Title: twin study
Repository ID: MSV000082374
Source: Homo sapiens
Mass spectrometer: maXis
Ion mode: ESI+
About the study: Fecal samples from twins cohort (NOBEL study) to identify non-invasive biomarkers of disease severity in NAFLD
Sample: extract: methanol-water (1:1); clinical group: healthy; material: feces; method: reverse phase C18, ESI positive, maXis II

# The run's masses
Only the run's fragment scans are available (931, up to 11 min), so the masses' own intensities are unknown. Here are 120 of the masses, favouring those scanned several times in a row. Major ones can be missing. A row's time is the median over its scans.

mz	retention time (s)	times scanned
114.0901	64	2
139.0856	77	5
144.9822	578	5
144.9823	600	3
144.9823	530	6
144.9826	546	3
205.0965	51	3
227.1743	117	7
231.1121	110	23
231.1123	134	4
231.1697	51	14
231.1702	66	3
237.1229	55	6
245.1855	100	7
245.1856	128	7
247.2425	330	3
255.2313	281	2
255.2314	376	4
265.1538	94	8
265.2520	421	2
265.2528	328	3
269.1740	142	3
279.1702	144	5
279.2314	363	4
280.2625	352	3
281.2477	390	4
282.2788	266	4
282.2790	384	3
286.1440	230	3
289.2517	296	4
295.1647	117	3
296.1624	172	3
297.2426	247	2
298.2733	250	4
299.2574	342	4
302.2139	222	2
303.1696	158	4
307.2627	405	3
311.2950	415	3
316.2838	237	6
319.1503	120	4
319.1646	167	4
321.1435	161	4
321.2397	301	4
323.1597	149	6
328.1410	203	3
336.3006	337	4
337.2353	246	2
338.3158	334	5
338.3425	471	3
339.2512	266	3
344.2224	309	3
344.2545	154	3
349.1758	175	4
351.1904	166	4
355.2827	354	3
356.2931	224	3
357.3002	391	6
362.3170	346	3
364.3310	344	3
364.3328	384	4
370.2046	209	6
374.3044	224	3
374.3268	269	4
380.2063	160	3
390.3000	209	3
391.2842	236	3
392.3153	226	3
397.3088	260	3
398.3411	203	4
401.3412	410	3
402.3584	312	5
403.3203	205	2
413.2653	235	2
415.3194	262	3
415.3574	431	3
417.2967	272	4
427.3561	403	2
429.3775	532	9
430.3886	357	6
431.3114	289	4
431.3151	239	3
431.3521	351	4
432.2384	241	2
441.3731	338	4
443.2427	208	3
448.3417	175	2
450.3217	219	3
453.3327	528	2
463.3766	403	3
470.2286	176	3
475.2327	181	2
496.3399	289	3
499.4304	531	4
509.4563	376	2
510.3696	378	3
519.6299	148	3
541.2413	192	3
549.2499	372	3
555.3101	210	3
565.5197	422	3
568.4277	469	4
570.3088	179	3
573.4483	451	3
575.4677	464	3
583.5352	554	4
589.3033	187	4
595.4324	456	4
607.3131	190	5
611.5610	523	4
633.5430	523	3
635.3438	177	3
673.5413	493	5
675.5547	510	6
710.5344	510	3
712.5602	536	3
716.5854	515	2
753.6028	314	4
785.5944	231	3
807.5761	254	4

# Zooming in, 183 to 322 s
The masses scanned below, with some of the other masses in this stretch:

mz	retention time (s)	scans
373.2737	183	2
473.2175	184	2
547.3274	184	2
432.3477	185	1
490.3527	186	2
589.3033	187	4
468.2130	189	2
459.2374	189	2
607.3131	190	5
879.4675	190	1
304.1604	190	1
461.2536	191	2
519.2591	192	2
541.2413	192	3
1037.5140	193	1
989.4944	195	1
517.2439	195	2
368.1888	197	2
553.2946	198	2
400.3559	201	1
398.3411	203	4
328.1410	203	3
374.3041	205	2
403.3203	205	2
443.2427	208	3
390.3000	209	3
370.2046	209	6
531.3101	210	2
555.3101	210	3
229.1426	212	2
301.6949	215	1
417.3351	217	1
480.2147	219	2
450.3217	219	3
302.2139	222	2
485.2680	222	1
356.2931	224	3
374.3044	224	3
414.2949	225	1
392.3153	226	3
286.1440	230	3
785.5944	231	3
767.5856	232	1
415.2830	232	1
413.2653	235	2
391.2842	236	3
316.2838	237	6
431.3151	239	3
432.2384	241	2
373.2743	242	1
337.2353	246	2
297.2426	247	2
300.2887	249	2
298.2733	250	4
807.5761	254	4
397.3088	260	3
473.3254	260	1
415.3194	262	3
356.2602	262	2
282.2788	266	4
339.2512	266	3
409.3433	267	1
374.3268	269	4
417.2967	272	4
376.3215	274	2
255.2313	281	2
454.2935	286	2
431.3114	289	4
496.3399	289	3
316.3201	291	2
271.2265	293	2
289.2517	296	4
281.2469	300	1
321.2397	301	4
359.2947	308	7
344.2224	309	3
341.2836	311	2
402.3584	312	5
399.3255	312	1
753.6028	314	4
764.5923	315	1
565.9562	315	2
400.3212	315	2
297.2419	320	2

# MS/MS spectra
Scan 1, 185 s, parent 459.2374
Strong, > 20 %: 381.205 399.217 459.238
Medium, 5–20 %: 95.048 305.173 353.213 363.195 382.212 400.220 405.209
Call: C26H35O7+; most likely C26H34O7 as [M+H]+. No structure assigned.

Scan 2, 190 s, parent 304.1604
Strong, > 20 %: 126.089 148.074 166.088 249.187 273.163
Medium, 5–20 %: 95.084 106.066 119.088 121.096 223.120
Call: Small ions: 121.096 C4H13N2O2+, 95.084 C7H11+.

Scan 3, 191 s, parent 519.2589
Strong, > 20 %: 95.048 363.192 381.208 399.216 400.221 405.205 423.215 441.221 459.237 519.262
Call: C28H39O9+; most likely C28H38O9 as [M+H]+. No structure assigned. Estimated probability 0.77.
Annotated peaks: 459.237: C26H35O7+ (C2H4O2 lost); 423.215: C26H31O5+; 405.205: C26H29O4+; 399.216: C24H31O5+; 381.208: C17H33O9+

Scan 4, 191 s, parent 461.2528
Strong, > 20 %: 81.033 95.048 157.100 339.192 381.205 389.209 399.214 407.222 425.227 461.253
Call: Best ion formula, uncertain: C26H37O7+. Estimated probability 0.89.
Annotated peaks: 461.253: C26H37O7+ (precursor); 425.227: C26H33O5+ (2 H2O lost); 399.214: C24H31O5+ (C2H6O2 lost); 389.209: C26H29O3+; 381.205: C24H29O4+; 339.192: C22H27O3+; 157.100: C12H13+; 95.048: C6H7O+; 81.033: C5H5O+

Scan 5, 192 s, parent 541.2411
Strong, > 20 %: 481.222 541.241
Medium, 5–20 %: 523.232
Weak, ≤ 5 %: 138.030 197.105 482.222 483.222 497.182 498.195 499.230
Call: Appears at about the same time as scan 3, and together they fit one molecule, C28H38O9, as [M+H]+ there and [M+Na]+ here. That would make the ion C28H38NaO9+.

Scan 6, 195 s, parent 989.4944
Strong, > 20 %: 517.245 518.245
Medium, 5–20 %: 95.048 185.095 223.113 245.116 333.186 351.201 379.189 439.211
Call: Best ion formula, uncertain: C48H77O21+. Estimated probability 0.55.
Annotated peaks: 517.245: C21H41O14+; 439.211: C26H31O6+; 379.189: C24H27O4+; 351.201: C16H31O8+; 245.116: C15H17O3+; 185.095: C13H13O+; 95.048: C6H7O+

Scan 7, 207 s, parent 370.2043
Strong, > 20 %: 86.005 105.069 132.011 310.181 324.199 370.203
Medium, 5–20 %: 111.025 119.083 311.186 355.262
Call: C19H32NO4S+; most likely C19H31NO4S as [M+H]+. No structure assigned. Estimated probability 0.91.
Annotated peaks: 370.203: C19H32NO4S+ (precursor); 324.199: C18H30NO2S+ (CH2O2 lost); 310.181: C17H28NO2S+ (C2H4O2 lost); 132.011: C4H6NO2S+; 111.025: C6H7S+; 105.069: C8H9+; 86.005: C3H4NS+

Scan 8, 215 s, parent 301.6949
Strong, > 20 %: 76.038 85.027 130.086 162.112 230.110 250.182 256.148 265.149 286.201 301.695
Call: Small ions: 85.027 C4H5O2+, 76.038 C2H6NO2+.

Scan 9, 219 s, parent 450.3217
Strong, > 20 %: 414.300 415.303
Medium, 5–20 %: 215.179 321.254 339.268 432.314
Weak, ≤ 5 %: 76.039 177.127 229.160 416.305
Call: Tentative: Glycoursodeoxycholic acid (C26H43NO5, [M+H]+), CC(CCC(O)=NCC(=O)O)C1CCC2C3C(O)CC4CC(O)CCC4(C)C3CCC12C, or a close isomer. Could also be glycodeoxycholic acid (CC(CCC(=O)NCC(=O)O)C1CCC2C3CCC4CC(O)CCC4(C)C3CC(O)C12C).
Annotated peaks: 414.300: C26H40NO3+ (2 H2O lost); 339.268: C24H35O+; 321.254: C24H33+; 215.179: C16H23+; 177.127: C12H17O+

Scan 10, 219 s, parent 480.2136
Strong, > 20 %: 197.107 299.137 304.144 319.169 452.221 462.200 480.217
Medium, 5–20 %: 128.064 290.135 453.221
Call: Precursor loses H2O to 462.200. Ranked ion formulas (unconfirmed): C26H30N3O6+ 0.13; C21H35N3NaO6S+ 0.11; C23H34N3O6S+ 0.09.

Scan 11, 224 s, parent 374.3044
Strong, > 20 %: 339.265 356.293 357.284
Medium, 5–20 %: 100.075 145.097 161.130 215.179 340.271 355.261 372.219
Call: Ion formula C24H40NO2+; adduct and structure open. Estimated probability 0.99.
Chance of each structure: CC(CCC(N)=O)C1CCC2C3CC=C4CC(O)CCC4(C)C3CCC12C as [M+H]+: 0.39; CC(CCC(N)=O)C1CCC2C3=CCC4CC(O)CCC4(C)C3CCC21C as [M+H]+: 0.22; CC(CCC(N)=O)C1CCC2C3CCC4CC(O)CCC4(C)C3CC(O)C12C as [M+H-H2O]+: 0.07; not listed: 0.32
Annotated peaks: 356.293: C24H38NO+ (H2O lost); 339.265: C24H35O+ (H2O + NH3 lost); 215.179: C16H23+; 161.130: C12H17+; 100.075: C5H10NO+

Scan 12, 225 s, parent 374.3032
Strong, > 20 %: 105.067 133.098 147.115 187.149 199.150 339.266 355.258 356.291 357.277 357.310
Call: Best ion formula, uncertain: C24H40NO2+.

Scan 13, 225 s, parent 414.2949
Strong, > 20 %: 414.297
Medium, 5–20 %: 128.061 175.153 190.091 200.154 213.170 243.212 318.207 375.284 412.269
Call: No annotation.

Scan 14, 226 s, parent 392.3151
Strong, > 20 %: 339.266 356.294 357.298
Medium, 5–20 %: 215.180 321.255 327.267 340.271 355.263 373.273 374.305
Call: Ion formula C24H42NO3+; adduct and structure open. Another ion of the same compound would help confirm this. Estimated probability 0.94.
Annotated peaks: 374.305: C24H40NO2+ (H2O lost); 356.294: C24H38NO+ (2 H2O lost); 339.266: C24H35O+ (2 H2O + NH3 lost); 327.267: C23H35O+; 321.255: C24H33+

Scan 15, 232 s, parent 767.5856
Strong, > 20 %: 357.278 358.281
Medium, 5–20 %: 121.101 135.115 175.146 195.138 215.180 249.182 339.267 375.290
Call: C48H79O7+; most likely C48H78O7 as [M+H]+. No structure assigned. Estimated probability 0.87.
Chance of each structure for C48H78O7 [M+H]+: CC(CCC(=O)OC1CCC2(C)C(C1)CC(O)C1C2CCC2(C)C(C(C)CCC(=O)O)CCC12)C1CCC2C3C(O)CC4CC(O)CCC4(C)C3CCC12C: 0.12; CC(CCC(=O)OC1CCC2(C)C(CCC3C2CC(O)C2(C)C(C(C)CCC(=O)O)CCC32)C1)C1CCC2C3CCC4CC(O)CCC4(C)C3CC(O)C12C: 0.08; CC(CCC(=O)O)C1CCC2C3C(O)CC4CC(OC(=O)CCC(C)C5CCC6C7CCC8CC(O)CCC8(C)C7CC(O)C56C)CCC4(C)C3CCC12C: 0.03; CC(CCC(=O)OC1CCC2(C)C(C1)CC(O)C1C2CCC2(C)C(C(C)CCC(=O)O)CCC12)C1CCC2C3CC(O)C4CC(O)CCC4(C)C3CCC12C: 0.03; CC(CCC(=O)OC1CC2CC(O)CCC2(C)C2CCC3(C)C(C(C)CCC(=O)O)CCC3C12)C1CCC2C3C(O)CC4CC(O)CCC4(C)C3CCC12C: 0.03; not listed: 0.71
Annotated peaks: 357.278: C24H37O2+; 339.267: C24H35O+; 249.182: C16H25O2+; 175.146: C13H19+; 135.115: C10H15+; 121.101: C9H13+

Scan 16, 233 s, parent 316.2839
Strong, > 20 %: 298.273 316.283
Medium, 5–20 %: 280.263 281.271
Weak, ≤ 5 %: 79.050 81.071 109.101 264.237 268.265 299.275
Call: Ion formula C18H38NO3+; adduct and structure open. Estimated probability 0.97.
Annotated peaks: 316.283: C18H38NO3+ (precursor); 298.273: C18H36NO2+ (H2O lost); 280.263: C18H34NO+ (2 H2O lost); 109.101: C8H13+

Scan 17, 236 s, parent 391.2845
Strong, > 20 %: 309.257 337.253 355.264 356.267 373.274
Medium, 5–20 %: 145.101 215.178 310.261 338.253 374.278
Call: Putatively 12-Ketolithocholic acid (C24H38O4, [M+H]+): CC(CCC(=O)O)C1CCC2C3CCC4CC(O)CCC4(C)C3CC(=O)C12C.
Annotated peaks: 373.274: C24H37O3+ (H2O lost); 309.257: C23H33+; 215.178: C16H23+; 145.101: C11H13+

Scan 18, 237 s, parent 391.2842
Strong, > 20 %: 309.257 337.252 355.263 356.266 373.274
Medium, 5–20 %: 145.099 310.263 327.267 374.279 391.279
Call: 12-Ketolithocholic acid, C24H38O4, [M+H]+, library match (level 2). SMILES CC(CCC(=O)O)C1CCC2C3CCC4CC(O)CCC4(C)C3CC(=O)C12C.
Annotated peaks: 391.279: C24H39O4+ (precursor); 373.274: C24H37O3+ (H2O lost); 355.263: C24H35O2+ (2 H2O lost); 337.252: C24H33O+ (3 H2O lost); 327.267: C23H35O+ (CH2O2 + H2O lost); 309.257: C23H33+; 145.099: C11H13+

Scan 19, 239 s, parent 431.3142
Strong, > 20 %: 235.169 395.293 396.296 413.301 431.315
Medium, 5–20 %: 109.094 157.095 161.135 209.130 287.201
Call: Ion formula C27H43O4+; adduct and structure open. Estimated probability 0.95.
Annotated peaks: 431.315: C27H43O4+ (precursor); 413.301: C27H41O3+ (H2O lost); 395.293: C27H39O2+ (2 H2O lost); 235.169: C15H23O2+

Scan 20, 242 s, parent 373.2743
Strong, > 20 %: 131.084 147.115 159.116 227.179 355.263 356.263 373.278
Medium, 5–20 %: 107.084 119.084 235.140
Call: Ion formula C24H37O3+; adduct and structure open. Estimated probability 0.97.
Annotated peaks: 355.263: C24H35O2+ (H2O lost); 227.179: C17H23+; 159.116: C12H15+; 131.084: C10H11+; 119.084: C9H11+; 107.084: C8H11+

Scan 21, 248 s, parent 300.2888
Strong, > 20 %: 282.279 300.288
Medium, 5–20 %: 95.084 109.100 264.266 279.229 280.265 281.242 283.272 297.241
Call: Ion formula C18H38NO2+; adduct and structure open. Estimated probability 1.00.
Annotated peaks: 300.288: C18H38NO2+ (precursor); 282.279: C18H36NO+ (H2O lost); 264.266: C18H34N+ (2 H2O lost); 109.100: C8H13+; 95.084: C7H11+

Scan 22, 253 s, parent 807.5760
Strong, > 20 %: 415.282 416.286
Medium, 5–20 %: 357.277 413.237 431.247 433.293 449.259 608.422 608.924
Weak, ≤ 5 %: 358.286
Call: Ion formula C48H80NaO8+; adduct and structure open. Estimated probability 1.00.
Annotated peaks: 433.293: C26H41O5+; 357.277: C24H37O2+

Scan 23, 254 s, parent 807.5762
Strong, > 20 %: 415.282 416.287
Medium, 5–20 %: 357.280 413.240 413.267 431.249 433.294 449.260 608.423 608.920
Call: Ion formula C48H80NaO8+; adduct and structure open. Estimated probability 1.00.
Annotated peaks: 433.294: C26H41O5+; 413.267: C26H37O4+

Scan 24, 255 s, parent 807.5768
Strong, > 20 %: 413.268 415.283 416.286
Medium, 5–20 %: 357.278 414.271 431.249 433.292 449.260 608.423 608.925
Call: Ion formula C48H80NaO8+; adduct and structure open. Estimated probability 1.00. Likely class: Steroids and steroid derivatives.
Annotated peaks: 415.283: C26H39O4+; 413.268: C26H37O4+; 357.278: C24H37O2+

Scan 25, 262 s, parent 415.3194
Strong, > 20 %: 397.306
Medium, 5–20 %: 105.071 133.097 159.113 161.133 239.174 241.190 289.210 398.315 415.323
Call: Ion formula C27H43O3+; adduct and structure open. Estimated probability 1.00. Likely class: Steroids and steroid derivatives.
Annotated peaks: 415.323: C27H43O3+ (precursor); 398.315: C27H42O2+•; 397.306: C27H41O2+ (H2O lost)

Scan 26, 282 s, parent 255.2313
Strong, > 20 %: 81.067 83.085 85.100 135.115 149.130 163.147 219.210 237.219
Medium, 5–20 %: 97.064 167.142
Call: Ion formula C16H31O2+; adduct and structure open. Estimated probability 1.00.
Annotated peaks: 237.219: C16H29O+ (H2O lost); 219.210: C16H27+ (2 H2O lost); 167.142: C11H19O+ (C5H12O lost); 135.115: C10H15+; 97.064: C6H9O+; 85.100: C6H13+; 83.085: C6H11+

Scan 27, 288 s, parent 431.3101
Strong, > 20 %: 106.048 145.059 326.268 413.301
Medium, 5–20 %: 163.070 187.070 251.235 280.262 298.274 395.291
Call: C22H43N2O6+; most likely C22H42N2O6 as [M+H]+. No structure assigned. Estimated probability 0.97.
Chance of each structure for C22H42N2O6 [M+H]+: N-3-hydroxy-13-methyl-hexadecanoyl glycyl-serine, CC(C)CCCCCCCCCCCC(O)CC(=O)NCC(=O)NC(CO)C(=O)O: 0.46; CCCCCCCCCCCCCCC(O)CC(=O)NCC(=O)NC(CO)C(=O)O (in silico): 0.04; not listed: 0.50
Annotated peaks: 413.301: C22H41N2O5+ (H2O lost); 326.268: C19H36NO3+; 298.274: C18H36NO2+; 280.262: C18H34NO+; 251.235: C17H31O+; 187.070: C7H11N2O4+; 163.070: C5H11N2O4+; 145.059: C5H9N2O3+

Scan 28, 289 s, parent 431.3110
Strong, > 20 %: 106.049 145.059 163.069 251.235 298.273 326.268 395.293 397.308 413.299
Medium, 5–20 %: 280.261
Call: C22H43N2O6+; most likely C22H42N2O6 as [M+H]+. No structure assigned. Estimated probability 0.98. Likely class: Carboxylic acids and derivatives.
Chance of each structure for C22H42N2O6 [M+H]+: N-3-hydroxy-13-methyl-hexadecanoyl glycyl-serine, CC(C)CCCCCCCCCCCC(O)CC(=O)NCC(=O)NC(CO)C(=O)O: 0.46; CCCCCCCCCCCCCCC(O)CC(=O)NCC(=O)NC(CO)C(=O)O (in silico): 0.04; not listed: 0.50
Annotated peaks: 413.299: C22H41N2O5+ (H2O lost); 326.268: C19H36NO3+; 298.273: C18H36NO2+; 280.261: C18H34NO+; 251.235: C17H31O+; 163.069: C5H11N2O4+; 145.059: C5H9N2O3+; 106.049: C3H8NO3+

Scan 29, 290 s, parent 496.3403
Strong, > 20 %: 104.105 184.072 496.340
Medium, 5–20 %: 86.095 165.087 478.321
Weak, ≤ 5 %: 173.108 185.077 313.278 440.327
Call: Ion formula C24H51NO7P+; adduct and structure open. Estimated probability 1.00. Likely class: Glycerophospholipids.
Annotated peaks: 496.340: C24H51NO7P+ (precursor); 184.072: C5H15NO4P+

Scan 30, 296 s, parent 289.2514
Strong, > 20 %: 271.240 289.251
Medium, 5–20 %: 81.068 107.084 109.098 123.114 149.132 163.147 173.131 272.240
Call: Ion formula C20H33O+; adduct and structure open. Estimated probability 1.00. Likely class: Prenol lipids.
Annotated peaks: 289.251: C20H33O+ (precursor); 271.240: C20H31+ (H2O lost); 173.131: C13H17+; 163.147: C12H19+; 149.132: C11H17+

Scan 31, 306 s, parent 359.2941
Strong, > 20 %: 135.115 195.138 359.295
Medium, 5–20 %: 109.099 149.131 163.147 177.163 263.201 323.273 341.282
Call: C24H40O3, seen as [M+H-H2O]+. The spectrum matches Lithocholic acid, CC(CCC(=O)O)C1CCC2C3CCC4CC(O)CCC4(C)C3CCC12C (MSI level 2).
Annotated peaks: 359.295: C24H39O2+ (precursor); 341.282: C24H37O+ (H2O lost); 323.273: C24H35+ (2 H2O lost); 263.201: C17H27O2+ (C7H12 lost); 195.138: C12H19O2+; 177.163: C13H21+; 163.147: C12H19+; 149.131: C11H17+; 135.115: C10H15+; 109.099: C8H13+

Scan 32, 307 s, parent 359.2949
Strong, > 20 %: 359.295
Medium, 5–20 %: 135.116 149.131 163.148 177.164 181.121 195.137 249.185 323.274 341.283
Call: C24H40O3, seen as [M+H-H2O]+. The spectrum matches Lithocholic acid, CC(CCC(=O)O)C1CCC2C3CCC4CC(O)CCC4(C)C3CCC12C (MSI level 2).
Annotated peaks: 359.295: C24H39O2+ (precursor); 341.283: C24H37O+ (H2O lost); 323.274: C24H35+ (2 H2O lost); 249.185: C16H25O2+; 195.137: C12H19O2+; 181.121: C11H17O2+; 177.164: C13H21+; 163.148: C12H19+; 149.131: C11H17+; 135.116: C10H15+

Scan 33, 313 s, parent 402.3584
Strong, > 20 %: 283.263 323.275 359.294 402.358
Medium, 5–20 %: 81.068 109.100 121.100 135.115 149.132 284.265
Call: [M]+ of C23H48NO4; a weak lead is 2-hexadecanoyloxyethyl-bis(2-hydroxyethyl)-methylazanium, CCCCCCCCCCCCCCCC(=O)OCC[N+](C)(CCO)CCO or something close to it. A better scan would help confirm this. Estimated probability 0.64.
Annotated peaks: 402.358: C23H48NO4+ (precursor); 283.263: C18H35O2+; 149.132: C11H17+; 135.115: C10H15+; 121.100: C9H13+; 109.100: C8H13+

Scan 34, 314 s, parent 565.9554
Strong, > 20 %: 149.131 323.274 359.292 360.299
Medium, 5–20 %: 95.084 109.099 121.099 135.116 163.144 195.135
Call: Small ions: 149.131 C11H17+, 135.116 C10H15+.

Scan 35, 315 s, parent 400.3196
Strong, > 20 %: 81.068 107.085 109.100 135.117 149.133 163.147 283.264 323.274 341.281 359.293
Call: Ion formula C26H42NO2+; adduct and structure open. Estimated probability 0.97.
Annotated peaks: 359.293: C24H39O2+ (C2H3N lost); 341.281: C24H37O+ (C2H5NO lost); 163.147: C12H19+; 135.117: C10H15+; 109.100: C8H13+; 107.085: C8H11+

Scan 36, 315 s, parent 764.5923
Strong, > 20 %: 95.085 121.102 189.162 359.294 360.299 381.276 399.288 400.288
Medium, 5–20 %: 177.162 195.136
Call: Small ions: 95.085 C7H11+.

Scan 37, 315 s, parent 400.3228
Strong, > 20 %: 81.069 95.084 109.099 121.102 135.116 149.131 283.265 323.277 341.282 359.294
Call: Ion formula C26H42NO2+; adduct and structure open. A better scan would help confirm this.

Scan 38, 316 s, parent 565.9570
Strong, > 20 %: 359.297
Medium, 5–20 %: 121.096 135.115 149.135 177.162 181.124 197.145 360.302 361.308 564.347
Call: Small ions: 135.115 C10H15+, 121.096 C4H13N2O2+.

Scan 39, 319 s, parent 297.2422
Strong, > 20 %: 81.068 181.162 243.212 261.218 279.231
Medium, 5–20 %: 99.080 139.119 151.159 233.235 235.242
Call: Ion formula C18H33O3+; adduct and structure open.

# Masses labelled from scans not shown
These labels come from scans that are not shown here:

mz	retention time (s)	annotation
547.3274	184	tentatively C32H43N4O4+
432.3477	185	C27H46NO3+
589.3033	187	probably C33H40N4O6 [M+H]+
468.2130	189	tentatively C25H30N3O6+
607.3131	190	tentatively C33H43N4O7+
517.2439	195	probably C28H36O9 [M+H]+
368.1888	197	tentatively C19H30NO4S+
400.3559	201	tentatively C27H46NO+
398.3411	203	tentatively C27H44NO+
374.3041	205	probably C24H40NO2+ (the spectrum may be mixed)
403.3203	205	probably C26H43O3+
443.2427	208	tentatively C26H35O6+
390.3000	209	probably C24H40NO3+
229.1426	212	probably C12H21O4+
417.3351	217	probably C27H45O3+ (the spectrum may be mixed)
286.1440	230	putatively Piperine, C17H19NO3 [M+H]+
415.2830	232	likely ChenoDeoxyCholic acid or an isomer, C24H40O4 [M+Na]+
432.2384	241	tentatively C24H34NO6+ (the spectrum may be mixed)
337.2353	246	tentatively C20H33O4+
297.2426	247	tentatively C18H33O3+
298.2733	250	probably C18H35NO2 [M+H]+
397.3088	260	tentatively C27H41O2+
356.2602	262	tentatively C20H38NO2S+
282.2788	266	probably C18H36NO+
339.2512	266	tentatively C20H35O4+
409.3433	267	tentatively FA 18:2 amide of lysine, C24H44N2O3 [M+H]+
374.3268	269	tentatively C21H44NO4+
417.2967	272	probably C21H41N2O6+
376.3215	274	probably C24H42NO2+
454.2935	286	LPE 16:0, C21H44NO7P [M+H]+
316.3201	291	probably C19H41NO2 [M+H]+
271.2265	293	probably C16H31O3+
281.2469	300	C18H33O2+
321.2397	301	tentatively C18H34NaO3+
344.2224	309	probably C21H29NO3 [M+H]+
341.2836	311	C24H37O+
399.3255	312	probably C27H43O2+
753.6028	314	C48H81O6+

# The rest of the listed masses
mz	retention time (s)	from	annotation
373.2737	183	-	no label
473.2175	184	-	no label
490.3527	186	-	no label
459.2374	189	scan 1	probably C26H34O7 [M+H]+
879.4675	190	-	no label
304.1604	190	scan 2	no label
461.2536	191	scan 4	tentatively C26H37O7+
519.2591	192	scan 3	probably C28H38O9 [M+H]+
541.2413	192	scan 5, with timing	probably [M+Na]+ of the molecule that gives 519.2591 (C28H38O9)
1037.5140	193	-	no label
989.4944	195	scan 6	tentatively C48H77O21+
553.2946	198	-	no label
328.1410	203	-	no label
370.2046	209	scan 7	probably C19H31NO4S [M+H]+
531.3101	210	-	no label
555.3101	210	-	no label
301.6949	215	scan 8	no label
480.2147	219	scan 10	no label
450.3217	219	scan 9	tentatively Glycoursodeoxycholic acid or an isomer, C26H43NO5 [M+H]+
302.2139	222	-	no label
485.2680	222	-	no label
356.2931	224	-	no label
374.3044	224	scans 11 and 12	C24H40NO2+
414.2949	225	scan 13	no label
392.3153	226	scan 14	probably C24H42NO3+
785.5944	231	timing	probably [2M+H]+ of the molecule that gives 415.2830 (likely ChenoDeoxyCholic acid or an isomer)
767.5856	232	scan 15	probably C48H78O7 [M+H]+
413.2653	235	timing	probably [M+Na]+ of the molecule that gives 391.2842 (putatively 12-Ketolithocholic acid)
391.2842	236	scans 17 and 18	putatively 12-Ketolithocholic acid, C24H38O4 [M+H]+
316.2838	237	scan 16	C18H38NO3+
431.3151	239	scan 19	C27H43O4+
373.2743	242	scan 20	C24H37O3+
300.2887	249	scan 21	C18H38NO2+
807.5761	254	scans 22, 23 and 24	C48H80NaO8+
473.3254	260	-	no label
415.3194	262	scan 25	C27H43O3+
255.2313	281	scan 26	C16H31O2+
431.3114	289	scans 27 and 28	probably C22H42N2O6 [M+H]+
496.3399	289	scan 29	C24H51NO7P+
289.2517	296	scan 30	C20H33O+
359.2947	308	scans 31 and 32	putatively Lithocholic acid, C24H40O3 [M+H-H2O]+
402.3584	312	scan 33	tentatively 2-hexadecanoyloxyethyl-bis(2-hydroxyethyl)-methylazanium or an isomer, C23H48NO4 [M]+, usually a lab contaminant
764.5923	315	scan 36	no label
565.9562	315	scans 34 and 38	no label
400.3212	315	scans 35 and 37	C26H42NO2+
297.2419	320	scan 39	probably C18H33O3+

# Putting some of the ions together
- At 192 s, 2 masses probably come from one molecule, C28H38O9: 519.2591 [M+H]+ and 541.2413 [M+Na]+.
- At 232 s, 2 masses probably come from one molecule, likely ChenoDeoxyCholic acid or an isomer (C24H40O4): 415.2830 [M+Na]+ and 785.5944 [2M+H]+.
- At 236 s, 2 masses probably come from one molecule, putatively 12-Ketolithocholic acid (C24H38O4): 391.2842 [M+H]+ and 413.2653 [M+Na]+.